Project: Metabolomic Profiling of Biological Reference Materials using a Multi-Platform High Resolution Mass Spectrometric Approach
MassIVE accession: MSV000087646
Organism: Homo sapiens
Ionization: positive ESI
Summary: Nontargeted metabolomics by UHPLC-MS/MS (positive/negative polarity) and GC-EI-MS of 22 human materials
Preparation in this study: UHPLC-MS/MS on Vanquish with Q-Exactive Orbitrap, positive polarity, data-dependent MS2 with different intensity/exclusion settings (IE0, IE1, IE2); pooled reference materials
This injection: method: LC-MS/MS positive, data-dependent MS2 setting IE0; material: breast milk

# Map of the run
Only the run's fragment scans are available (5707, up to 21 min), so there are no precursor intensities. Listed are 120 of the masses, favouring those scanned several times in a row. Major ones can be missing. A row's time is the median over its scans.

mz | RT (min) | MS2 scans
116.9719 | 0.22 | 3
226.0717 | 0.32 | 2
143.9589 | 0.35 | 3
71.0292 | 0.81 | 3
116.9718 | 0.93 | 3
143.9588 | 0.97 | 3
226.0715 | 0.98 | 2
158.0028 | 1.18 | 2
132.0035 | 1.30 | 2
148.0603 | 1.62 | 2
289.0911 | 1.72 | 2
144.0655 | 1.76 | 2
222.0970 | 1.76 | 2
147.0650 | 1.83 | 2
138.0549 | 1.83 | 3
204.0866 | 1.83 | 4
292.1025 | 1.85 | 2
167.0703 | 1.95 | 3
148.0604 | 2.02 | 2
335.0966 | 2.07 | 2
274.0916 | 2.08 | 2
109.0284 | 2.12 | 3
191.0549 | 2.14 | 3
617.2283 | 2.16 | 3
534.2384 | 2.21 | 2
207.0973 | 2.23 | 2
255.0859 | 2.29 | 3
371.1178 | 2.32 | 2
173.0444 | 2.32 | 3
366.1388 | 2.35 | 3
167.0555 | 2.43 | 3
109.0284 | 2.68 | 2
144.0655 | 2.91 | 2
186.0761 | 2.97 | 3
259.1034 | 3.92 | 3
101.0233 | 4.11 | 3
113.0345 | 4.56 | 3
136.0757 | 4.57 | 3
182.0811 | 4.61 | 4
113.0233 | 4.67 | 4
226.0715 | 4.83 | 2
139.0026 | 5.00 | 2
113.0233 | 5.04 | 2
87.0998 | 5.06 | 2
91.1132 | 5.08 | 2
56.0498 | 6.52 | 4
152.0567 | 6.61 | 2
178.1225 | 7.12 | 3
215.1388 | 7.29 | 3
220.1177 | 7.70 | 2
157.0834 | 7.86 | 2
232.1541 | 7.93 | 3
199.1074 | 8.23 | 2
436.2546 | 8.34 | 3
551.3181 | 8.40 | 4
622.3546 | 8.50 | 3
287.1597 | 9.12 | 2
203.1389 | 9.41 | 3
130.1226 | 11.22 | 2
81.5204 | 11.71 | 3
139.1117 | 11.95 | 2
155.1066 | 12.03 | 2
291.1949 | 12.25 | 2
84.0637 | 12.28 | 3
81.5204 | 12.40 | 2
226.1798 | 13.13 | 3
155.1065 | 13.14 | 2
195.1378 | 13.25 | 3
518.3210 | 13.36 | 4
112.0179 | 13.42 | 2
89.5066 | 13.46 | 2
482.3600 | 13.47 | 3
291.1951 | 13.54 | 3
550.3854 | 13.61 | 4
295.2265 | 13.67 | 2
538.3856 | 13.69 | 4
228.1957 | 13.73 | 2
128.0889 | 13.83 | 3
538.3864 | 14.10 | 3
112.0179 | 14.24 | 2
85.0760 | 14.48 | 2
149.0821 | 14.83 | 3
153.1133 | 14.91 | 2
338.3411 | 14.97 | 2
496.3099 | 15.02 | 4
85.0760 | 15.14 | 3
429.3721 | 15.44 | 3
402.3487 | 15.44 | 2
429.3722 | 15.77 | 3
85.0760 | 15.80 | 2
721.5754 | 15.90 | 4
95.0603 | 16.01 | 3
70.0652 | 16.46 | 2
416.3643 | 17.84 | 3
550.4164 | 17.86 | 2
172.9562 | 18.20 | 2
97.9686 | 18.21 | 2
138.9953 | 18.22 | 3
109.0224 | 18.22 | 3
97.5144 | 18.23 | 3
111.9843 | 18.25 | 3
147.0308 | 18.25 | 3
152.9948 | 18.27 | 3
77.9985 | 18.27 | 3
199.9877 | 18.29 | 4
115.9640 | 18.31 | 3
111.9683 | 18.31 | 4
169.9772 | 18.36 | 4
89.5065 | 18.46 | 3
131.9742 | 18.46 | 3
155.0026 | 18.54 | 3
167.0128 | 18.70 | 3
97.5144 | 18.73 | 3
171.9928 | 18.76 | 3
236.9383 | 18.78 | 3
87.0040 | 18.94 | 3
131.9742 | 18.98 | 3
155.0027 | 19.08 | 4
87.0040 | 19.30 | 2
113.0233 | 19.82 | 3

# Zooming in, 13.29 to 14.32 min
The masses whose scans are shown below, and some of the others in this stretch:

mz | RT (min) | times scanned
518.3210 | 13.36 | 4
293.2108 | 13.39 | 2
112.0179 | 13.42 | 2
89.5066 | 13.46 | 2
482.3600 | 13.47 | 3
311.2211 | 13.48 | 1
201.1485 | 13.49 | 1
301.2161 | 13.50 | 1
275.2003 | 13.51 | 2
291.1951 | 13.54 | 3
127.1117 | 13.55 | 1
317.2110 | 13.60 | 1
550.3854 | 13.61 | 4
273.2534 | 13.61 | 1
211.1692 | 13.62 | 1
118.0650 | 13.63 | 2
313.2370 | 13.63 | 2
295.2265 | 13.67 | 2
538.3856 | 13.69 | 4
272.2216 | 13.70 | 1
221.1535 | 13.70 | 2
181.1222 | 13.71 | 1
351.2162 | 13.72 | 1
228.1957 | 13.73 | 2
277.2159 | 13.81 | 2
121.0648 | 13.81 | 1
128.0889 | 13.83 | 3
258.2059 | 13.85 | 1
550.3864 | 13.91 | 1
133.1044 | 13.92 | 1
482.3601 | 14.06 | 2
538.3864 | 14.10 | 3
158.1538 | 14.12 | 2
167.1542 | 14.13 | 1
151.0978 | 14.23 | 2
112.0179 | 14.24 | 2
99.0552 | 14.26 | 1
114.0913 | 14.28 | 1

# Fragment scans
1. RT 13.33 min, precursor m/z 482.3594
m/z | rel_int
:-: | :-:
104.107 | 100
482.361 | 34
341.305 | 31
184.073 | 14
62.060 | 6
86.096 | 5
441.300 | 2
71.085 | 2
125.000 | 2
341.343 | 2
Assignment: [M+H]+ of C24H52NO6P. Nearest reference: LPC O-16:0; the fit is partial. The spectrum gives chain length, not branching or attachment site. Class: ether lysophosphatidylcholine.
Peak formulas, by exact mass: 71.085 C5H11+ | 86.096 C5H12N+ | 104.107 C5H14NO+ | 125.000 C2H6O4P+ | 184.073 C5H15NO4P+ | 482.361 precursor

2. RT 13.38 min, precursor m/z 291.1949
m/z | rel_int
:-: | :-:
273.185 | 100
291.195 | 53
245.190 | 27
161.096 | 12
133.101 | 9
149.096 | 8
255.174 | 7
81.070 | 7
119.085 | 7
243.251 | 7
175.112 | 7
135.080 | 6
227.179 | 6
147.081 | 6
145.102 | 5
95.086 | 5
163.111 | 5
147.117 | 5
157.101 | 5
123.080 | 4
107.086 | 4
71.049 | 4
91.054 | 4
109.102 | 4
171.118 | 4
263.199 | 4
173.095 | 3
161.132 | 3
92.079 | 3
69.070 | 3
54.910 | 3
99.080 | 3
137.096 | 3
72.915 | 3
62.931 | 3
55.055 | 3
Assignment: Level 3: related to the [M+H]+ ion of Valerenic acid, CC(=CC1CCC(C)C2CCC(C)=C12)C(=O)O, with +C3H4O (+56.0262 Da). Ion C18H27O3+, neutral C18H26O3. The link is tentative.
Peak formulas, by exact mass: 81.070 C6H9+ | 95.086 C7H11+ | 107.086 C8H11+ | 109.102 C8H13+ | 119.085 C9H11+ | 123.080 C8H11O+ | 133.101 C10H13+ | 135.080 C9H11O+ | 137.096 C9H13O+ | 145.102 C11H13+ | 147.081 C10H11O+ | 147.117 C11H15+ | 149.096 C10H13O+ | 157.101 C12H13+ | 161.096 C11H13O+ | 161.132 C12H17+ | 163.111 C11H15O+ | 175.112 C12H15O+ | 245.190 C17H25O+ (loss of CH2O2) | 255.174 C18H23O+ (loss of 2 H2O) | 273.185 C18H25O2+ (loss of H2O) | 291.195 precursor

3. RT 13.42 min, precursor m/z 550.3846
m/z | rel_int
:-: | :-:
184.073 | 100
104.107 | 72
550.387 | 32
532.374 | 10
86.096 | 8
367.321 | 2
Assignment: Fragments are those of a lysophosphatidylcholine. Mass fits LPC 20:1, C28H56NO7P, as [M+H]+. Double-bond position and branching are not determined.
Peak formulas, by exact mass: 86.096 C5H12N+ | 104.107 C5H14NO+ | 184.073 C5H15NO4P+ | 550.387 precursor

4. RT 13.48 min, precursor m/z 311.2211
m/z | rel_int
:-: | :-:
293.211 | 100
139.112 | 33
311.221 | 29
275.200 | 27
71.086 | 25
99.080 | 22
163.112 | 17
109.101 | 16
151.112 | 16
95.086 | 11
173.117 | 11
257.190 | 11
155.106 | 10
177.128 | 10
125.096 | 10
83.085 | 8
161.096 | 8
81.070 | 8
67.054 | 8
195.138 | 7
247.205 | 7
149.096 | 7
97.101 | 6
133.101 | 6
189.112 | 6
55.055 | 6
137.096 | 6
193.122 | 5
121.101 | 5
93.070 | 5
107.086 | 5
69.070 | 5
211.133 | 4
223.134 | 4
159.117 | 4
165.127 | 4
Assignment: Level 3: related to FA 18:2;O, with +O -H2 (+13.9793 Da). That gives C18H30O4 ([M+H]+). The formula is firmer than the structure.
Peak formulas, by exact mass: 81.070 C6H9+ | 83.085 C6H11+ | 93.070 C7H9+ | 95.086 C7H11+ | 97.101 C7H13+ | 99.080 C6H11O+ | 107.086 C8H11+ | 109.101 C8H13+ | 121.101 C9H13+ | 133.101 C10H13+ | 137.096 C9H13O+ | 139.112 C9H15O+ | 149.096 C10H13O+ | 151.112 C10H15O+ | 159.117 C12H15+ | 161.096 C11H13O+ | 163.112 C11H15O+ | 165.127 C11H17O+ | 177.128 C12H17O+ | 193.122 C12H17O2+ | 195.138 C12H19O2+ | 247.205 C17H27O+ (loss of CH2O2 + H2O) | 257.190 C18H25O+ (loss of 3 H2O) | 275.200 C18H27O2+ (loss of 2 H2O) | 293.211 C18H29O3+ (loss of H2O) | 311.221 precursor

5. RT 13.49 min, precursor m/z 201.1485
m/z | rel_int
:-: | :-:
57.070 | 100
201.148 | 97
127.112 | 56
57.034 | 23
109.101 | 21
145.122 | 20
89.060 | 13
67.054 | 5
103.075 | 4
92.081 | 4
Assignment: The ion is C11H21O3+.
Peak formulas, by exact mass: 57.034 C3H5O+ | 57.070 C4H9+ | 67.054 C5H7+ | 103.075 C5H11O2+ (loss of C6H10O) | 109.101 C8H13+ (loss of C3H8O3) | 127.112 C8H15O+ (loss of C3H6O2) | 145.122 C8H17O2+ (loss of C3H4O) | 201.148 precursor

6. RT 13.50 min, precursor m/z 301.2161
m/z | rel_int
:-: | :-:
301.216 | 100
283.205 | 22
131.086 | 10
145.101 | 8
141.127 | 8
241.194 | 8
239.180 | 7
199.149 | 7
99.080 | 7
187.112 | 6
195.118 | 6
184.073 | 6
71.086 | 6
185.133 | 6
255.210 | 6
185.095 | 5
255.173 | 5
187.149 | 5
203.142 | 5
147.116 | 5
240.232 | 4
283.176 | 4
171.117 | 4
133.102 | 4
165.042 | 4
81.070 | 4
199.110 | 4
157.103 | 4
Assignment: The ion is C20H29O2+.
Peak formulas, by exact mass: 71.086 C5H11+ | 81.070 C6H9+ | 99.080 C6H11O+ | 131.086 C10H11+ | 133.102 C10H13+ | 141.127 C9H17O+ | 145.101 C11H13+ | 147.116 C11H15+ | 171.117 C13H15+ | 185.133 C14H17+ | 187.112 C13H15O+ | 187.149 C14H19+ | 199.149 C15H19+ | 203.142 C14H19O+ (loss of C6H10O) | 239.180 C18H23+ (loss of C2H6O2) | 255.210 C19H27+ (loss of CH2O2) | 283.205 C20H27O+ (loss of H2O) | 301.216 precursor

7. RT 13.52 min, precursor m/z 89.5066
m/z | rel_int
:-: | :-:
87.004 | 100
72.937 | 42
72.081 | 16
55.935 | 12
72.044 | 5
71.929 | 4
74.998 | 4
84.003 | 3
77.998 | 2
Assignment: Not annotated.

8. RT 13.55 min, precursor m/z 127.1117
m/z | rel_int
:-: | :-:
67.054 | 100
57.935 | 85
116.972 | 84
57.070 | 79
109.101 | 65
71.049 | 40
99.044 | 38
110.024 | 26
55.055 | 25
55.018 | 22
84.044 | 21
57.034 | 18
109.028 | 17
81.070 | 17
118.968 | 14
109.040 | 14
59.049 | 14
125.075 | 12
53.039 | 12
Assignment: The ion is C8H15O+. May be an in-source fragment.
Peak formulas, by exact mass: 53.039 C4H5+ (loss of C4H10O) | 55.018 C3H3O+ (loss of C5H12) | 55.055 C4H7+ (loss of C4H8O) | 57.034 C3H5O+ (loss of C5H10) | 57.070 C4H9+ (loss of C4H6O) | 59.049 C3H7O+ (loss of C5H8) | 67.054 C5H7+ (loss of C3H8O) | 71.049 C4H7O+ (loss of C4H8) | 81.070 C6H9+ (loss of C2H6O) | 109.101 C8H13+ (loss of H2O)

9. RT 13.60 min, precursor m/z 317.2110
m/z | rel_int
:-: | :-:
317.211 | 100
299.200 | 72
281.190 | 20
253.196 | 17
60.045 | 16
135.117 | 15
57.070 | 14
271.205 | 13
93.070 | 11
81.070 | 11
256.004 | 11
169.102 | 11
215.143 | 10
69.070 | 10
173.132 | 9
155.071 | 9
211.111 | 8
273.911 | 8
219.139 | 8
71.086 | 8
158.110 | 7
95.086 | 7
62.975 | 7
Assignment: The ion is C20H29O3+.
Peak formulas, by exact mass: 57.070 C4H9+ | 69.070 C5H9+ | 71.086 C5H11+ | 81.070 C6H9+ | 93.070 C7H9+ | 95.086 C7H11+ | 135.117 C10H15+ | 155.071 C8H11O3+ | 158.110 C12H14+• | 169.102 C13H13+ | 173.132 C13H17+ | 215.143 C15H19O+ | 219.139 C14H19O2+ (loss of C6H10O) | 253.196 C19H25+ (loss of CH2O2 + H2O) | 271.205 C19H27O+ (loss of CH2O2) | 281.190 C20H25O+ (loss of 2 H2O) | 299.200 C20H27O2+ (loss of H2O) | 317.211 precursor

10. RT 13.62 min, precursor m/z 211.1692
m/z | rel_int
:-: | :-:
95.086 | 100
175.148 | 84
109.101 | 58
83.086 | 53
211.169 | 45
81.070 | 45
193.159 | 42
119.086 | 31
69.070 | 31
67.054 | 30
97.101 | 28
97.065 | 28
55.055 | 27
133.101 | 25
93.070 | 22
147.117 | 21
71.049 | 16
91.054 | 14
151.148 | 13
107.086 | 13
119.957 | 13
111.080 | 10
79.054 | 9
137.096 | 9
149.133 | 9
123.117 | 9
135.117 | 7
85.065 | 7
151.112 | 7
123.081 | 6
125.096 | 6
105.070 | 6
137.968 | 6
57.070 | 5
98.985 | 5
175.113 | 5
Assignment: The ion is C13H23O2+.
Peak formulas, by exact mass: 55.055 C4H7+ | 57.070 C4H9+ | 67.054 C5H7+ | 69.070 C5H9+ | 71.049 C4H7O+ | 79.054 C6H7+ | 81.070 C6H9+ | 83.086 C6H11+ | 85.065 C5H9O+ | 91.054 C7H7+ | 93.070 C7H9+ | 95.086 C7H11+ | 97.065 C6H9O+ | 97.101 C7H13+ | 105.070 C8H9+ | 107.086 C8H11+ | 109.101 C8H13+ | 111.080 C7H11O+ | 123.081 C8H11O+ (loss of C5H12O) | 123.117 C9H15+ (loss of C4H8O2) | 125.096 C8H13O+ (loss of C5H10O) | 133.101 C10H13+ | 135.117 C10H15+ (loss of C3H8O2) | 137.096 C9H13O+ (loss of C4H10O) | 147.117 C11H15+ | 149.133 C11H17+ (loss of C2H6O2) | 151.112 C10H15O+ (loss of C3H8O) | 151.148 C11H19+ (loss of C2H4O2) | 175.148 C13H19+ (loss of 2 H2O) | 193.159 C13H21O+ (loss of H2O) | 211.169 precursor

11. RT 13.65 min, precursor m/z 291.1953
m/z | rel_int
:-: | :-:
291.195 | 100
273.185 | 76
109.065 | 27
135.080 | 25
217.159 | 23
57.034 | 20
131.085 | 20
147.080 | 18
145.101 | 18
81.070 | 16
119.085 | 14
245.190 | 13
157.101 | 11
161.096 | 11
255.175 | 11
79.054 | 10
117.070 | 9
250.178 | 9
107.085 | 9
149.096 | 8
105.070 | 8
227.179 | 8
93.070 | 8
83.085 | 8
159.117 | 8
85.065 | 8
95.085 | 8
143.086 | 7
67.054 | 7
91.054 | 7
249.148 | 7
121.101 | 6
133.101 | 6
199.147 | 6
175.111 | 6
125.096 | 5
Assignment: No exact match. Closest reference: FA 18:2;O3 ([M+H-2H2O]+ 293.2111), shifted by -2.0157 (-H2). That gives C18H27O3+. The formula is firmer than the structure.
Peak formulas, by exact mass: 67.054 C5H7+ | 79.054 C6H7+ | 81.070 C6H9+ | 83.085 C6H11+ | 91.054 C7H7+ | 93.070 C7H9+ | 95.085 C7H11+ | 105.070 C8H9+ | 107.085 C8H11+ | 109.065 C7H9O+ | 117.070 C9H9+ | 119.085 C9H11+ | 121.101 C9H13+ | 125.096 C8H13O+ | 131.085 C10H11+ | 133.101 C10H13+ | 135.080 C9H11O+ | 143.086 C11H11+ | 145.101 C11H13+ | 147.080 C10H11O+ | 149.096 C10H13O+ | 157.101 C12H13+ | 159.117 C12H15+ | 161.096 C11H13O+ | 227.179 C17H23+ (loss of CH2O2 + H2O) | 245.190 C17H25O+ (loss of CH2O2) | 255.175 C18H23O+ (loss of 2 H2O) | 273.185 C18H25O2+ (loss of H2O) | 291.195 precursor

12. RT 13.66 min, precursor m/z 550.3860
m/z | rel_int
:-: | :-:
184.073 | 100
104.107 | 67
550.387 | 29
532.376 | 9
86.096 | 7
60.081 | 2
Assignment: [M+H]+ of LPC 20:1, C28H56NO7P (rule-based lipid annotation). Double-bond position and branching are not determined.
Peak formulas, by exact mass: 86.096 C5H12N+ | 104.107 C5H14NO+ | 184.073 C5H15NO4P+ | 532.376 C28H55NO6P+ (loss of H2O) | 550.387 precursor

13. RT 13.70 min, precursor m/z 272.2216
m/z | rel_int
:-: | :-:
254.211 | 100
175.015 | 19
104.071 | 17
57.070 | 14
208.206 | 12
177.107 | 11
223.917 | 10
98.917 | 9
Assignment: Likely formula C15H29NO3 ([M+H]+, ion C15H30NO3+).
Peak formulas, by exact mass: 57.070 C4H9+ | 104.071 C4H10NO2+ | 208.206 C14H26N+ (loss of CH2O2 + H2O) | 254.211 C15H28NO2+ (loss of H2O)

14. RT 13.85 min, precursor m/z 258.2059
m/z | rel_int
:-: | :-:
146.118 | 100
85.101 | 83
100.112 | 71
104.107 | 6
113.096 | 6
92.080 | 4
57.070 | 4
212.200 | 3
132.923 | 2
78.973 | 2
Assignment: Tentatively 2-(heptanoylamino)heptanoic acid, CCCCCCC(=O)NC(CCCCC)C(=O)O (C14H27NO3, [M+H]+).
Possible structures for C14H27NO3 [M+H]+ (probability): 2-(heptanoylamino)heptanoic acid, CCCCCCC(=O)NC(CCCCC)C(=O)O 58% | something else 42%
Peak formulas, by exact mass: 57.070 C4H9+ | 85.101 C6H13+ | 100.112 C6H14N+ | 104.107 C5H14NO+ | 113.096 C7H13O+ | 146.118 C7H16NO2+

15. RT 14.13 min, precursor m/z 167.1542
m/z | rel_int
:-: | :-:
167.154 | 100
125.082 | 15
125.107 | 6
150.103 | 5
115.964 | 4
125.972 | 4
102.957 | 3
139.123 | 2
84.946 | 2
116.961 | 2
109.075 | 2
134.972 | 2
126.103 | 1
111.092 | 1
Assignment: Precursor loses C2H4 to 139.123, C3H6 to 125.107, C4H8 to 111.092. Low-mass fragments fit 139.123 C8H15N2+, 125.107 C7H13N2+, 111.092 C6H11N2+, 109.075 C6H9N2+.

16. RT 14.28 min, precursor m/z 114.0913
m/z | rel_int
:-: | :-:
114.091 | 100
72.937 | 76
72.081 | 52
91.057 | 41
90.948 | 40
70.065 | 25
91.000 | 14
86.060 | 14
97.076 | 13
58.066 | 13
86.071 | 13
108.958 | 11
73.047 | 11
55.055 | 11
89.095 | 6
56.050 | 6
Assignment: The ion is C6H12NO+.

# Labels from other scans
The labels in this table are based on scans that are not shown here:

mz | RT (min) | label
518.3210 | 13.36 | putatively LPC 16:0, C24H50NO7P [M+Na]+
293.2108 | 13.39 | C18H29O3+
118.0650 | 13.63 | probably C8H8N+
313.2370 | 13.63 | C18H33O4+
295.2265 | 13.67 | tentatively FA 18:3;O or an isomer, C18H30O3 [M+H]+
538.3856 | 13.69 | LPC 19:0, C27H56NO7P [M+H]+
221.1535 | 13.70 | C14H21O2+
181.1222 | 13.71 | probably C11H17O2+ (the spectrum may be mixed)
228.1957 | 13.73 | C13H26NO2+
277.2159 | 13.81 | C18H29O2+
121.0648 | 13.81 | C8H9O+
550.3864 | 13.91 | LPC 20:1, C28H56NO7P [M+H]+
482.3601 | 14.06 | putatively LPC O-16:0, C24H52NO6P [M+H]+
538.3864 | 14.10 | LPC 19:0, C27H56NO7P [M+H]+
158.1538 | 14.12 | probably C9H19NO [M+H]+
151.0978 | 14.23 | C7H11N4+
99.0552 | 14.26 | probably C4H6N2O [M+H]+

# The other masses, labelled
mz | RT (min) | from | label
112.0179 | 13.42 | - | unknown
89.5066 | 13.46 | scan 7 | unknown
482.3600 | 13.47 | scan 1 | tentatively LPC O-16:0 or an isomer, C24H52NO6P [M+H]+
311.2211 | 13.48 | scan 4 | probably C18H30O4 [M+H]+
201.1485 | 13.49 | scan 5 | C11H21O3+
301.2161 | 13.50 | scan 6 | C20H29O2+
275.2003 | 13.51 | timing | probably [M+H-2H2O]+ of the molecule that gives 311.2211 (C18H30O4)
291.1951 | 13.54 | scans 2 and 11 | probably C18H26O3 [M+H]+
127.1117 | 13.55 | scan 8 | C8H15O+
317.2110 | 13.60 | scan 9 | C20H29O3+
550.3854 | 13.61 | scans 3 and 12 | LPC 20:1, C28H56NO7P [M+H]+
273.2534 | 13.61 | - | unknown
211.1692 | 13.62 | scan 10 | C13H23O2+
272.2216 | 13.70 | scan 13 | probably C15H29NO3 [M+H]+
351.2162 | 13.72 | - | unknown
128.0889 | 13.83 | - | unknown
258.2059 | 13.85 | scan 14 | tentatively 2-(heptanoylamino)heptanoic acid, C14H27NO3 [M+H]+
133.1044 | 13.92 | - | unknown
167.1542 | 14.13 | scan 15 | unknown
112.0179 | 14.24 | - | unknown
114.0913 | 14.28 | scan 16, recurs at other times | probably C6H12NO+ (perhaps background, or a peak's tail)

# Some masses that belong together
- At 13.48 min, 2 masses probably come from one molecule, C18H30O4: 311.2211 [M+H]+ and 275.2003 [M+H-2H2O]+.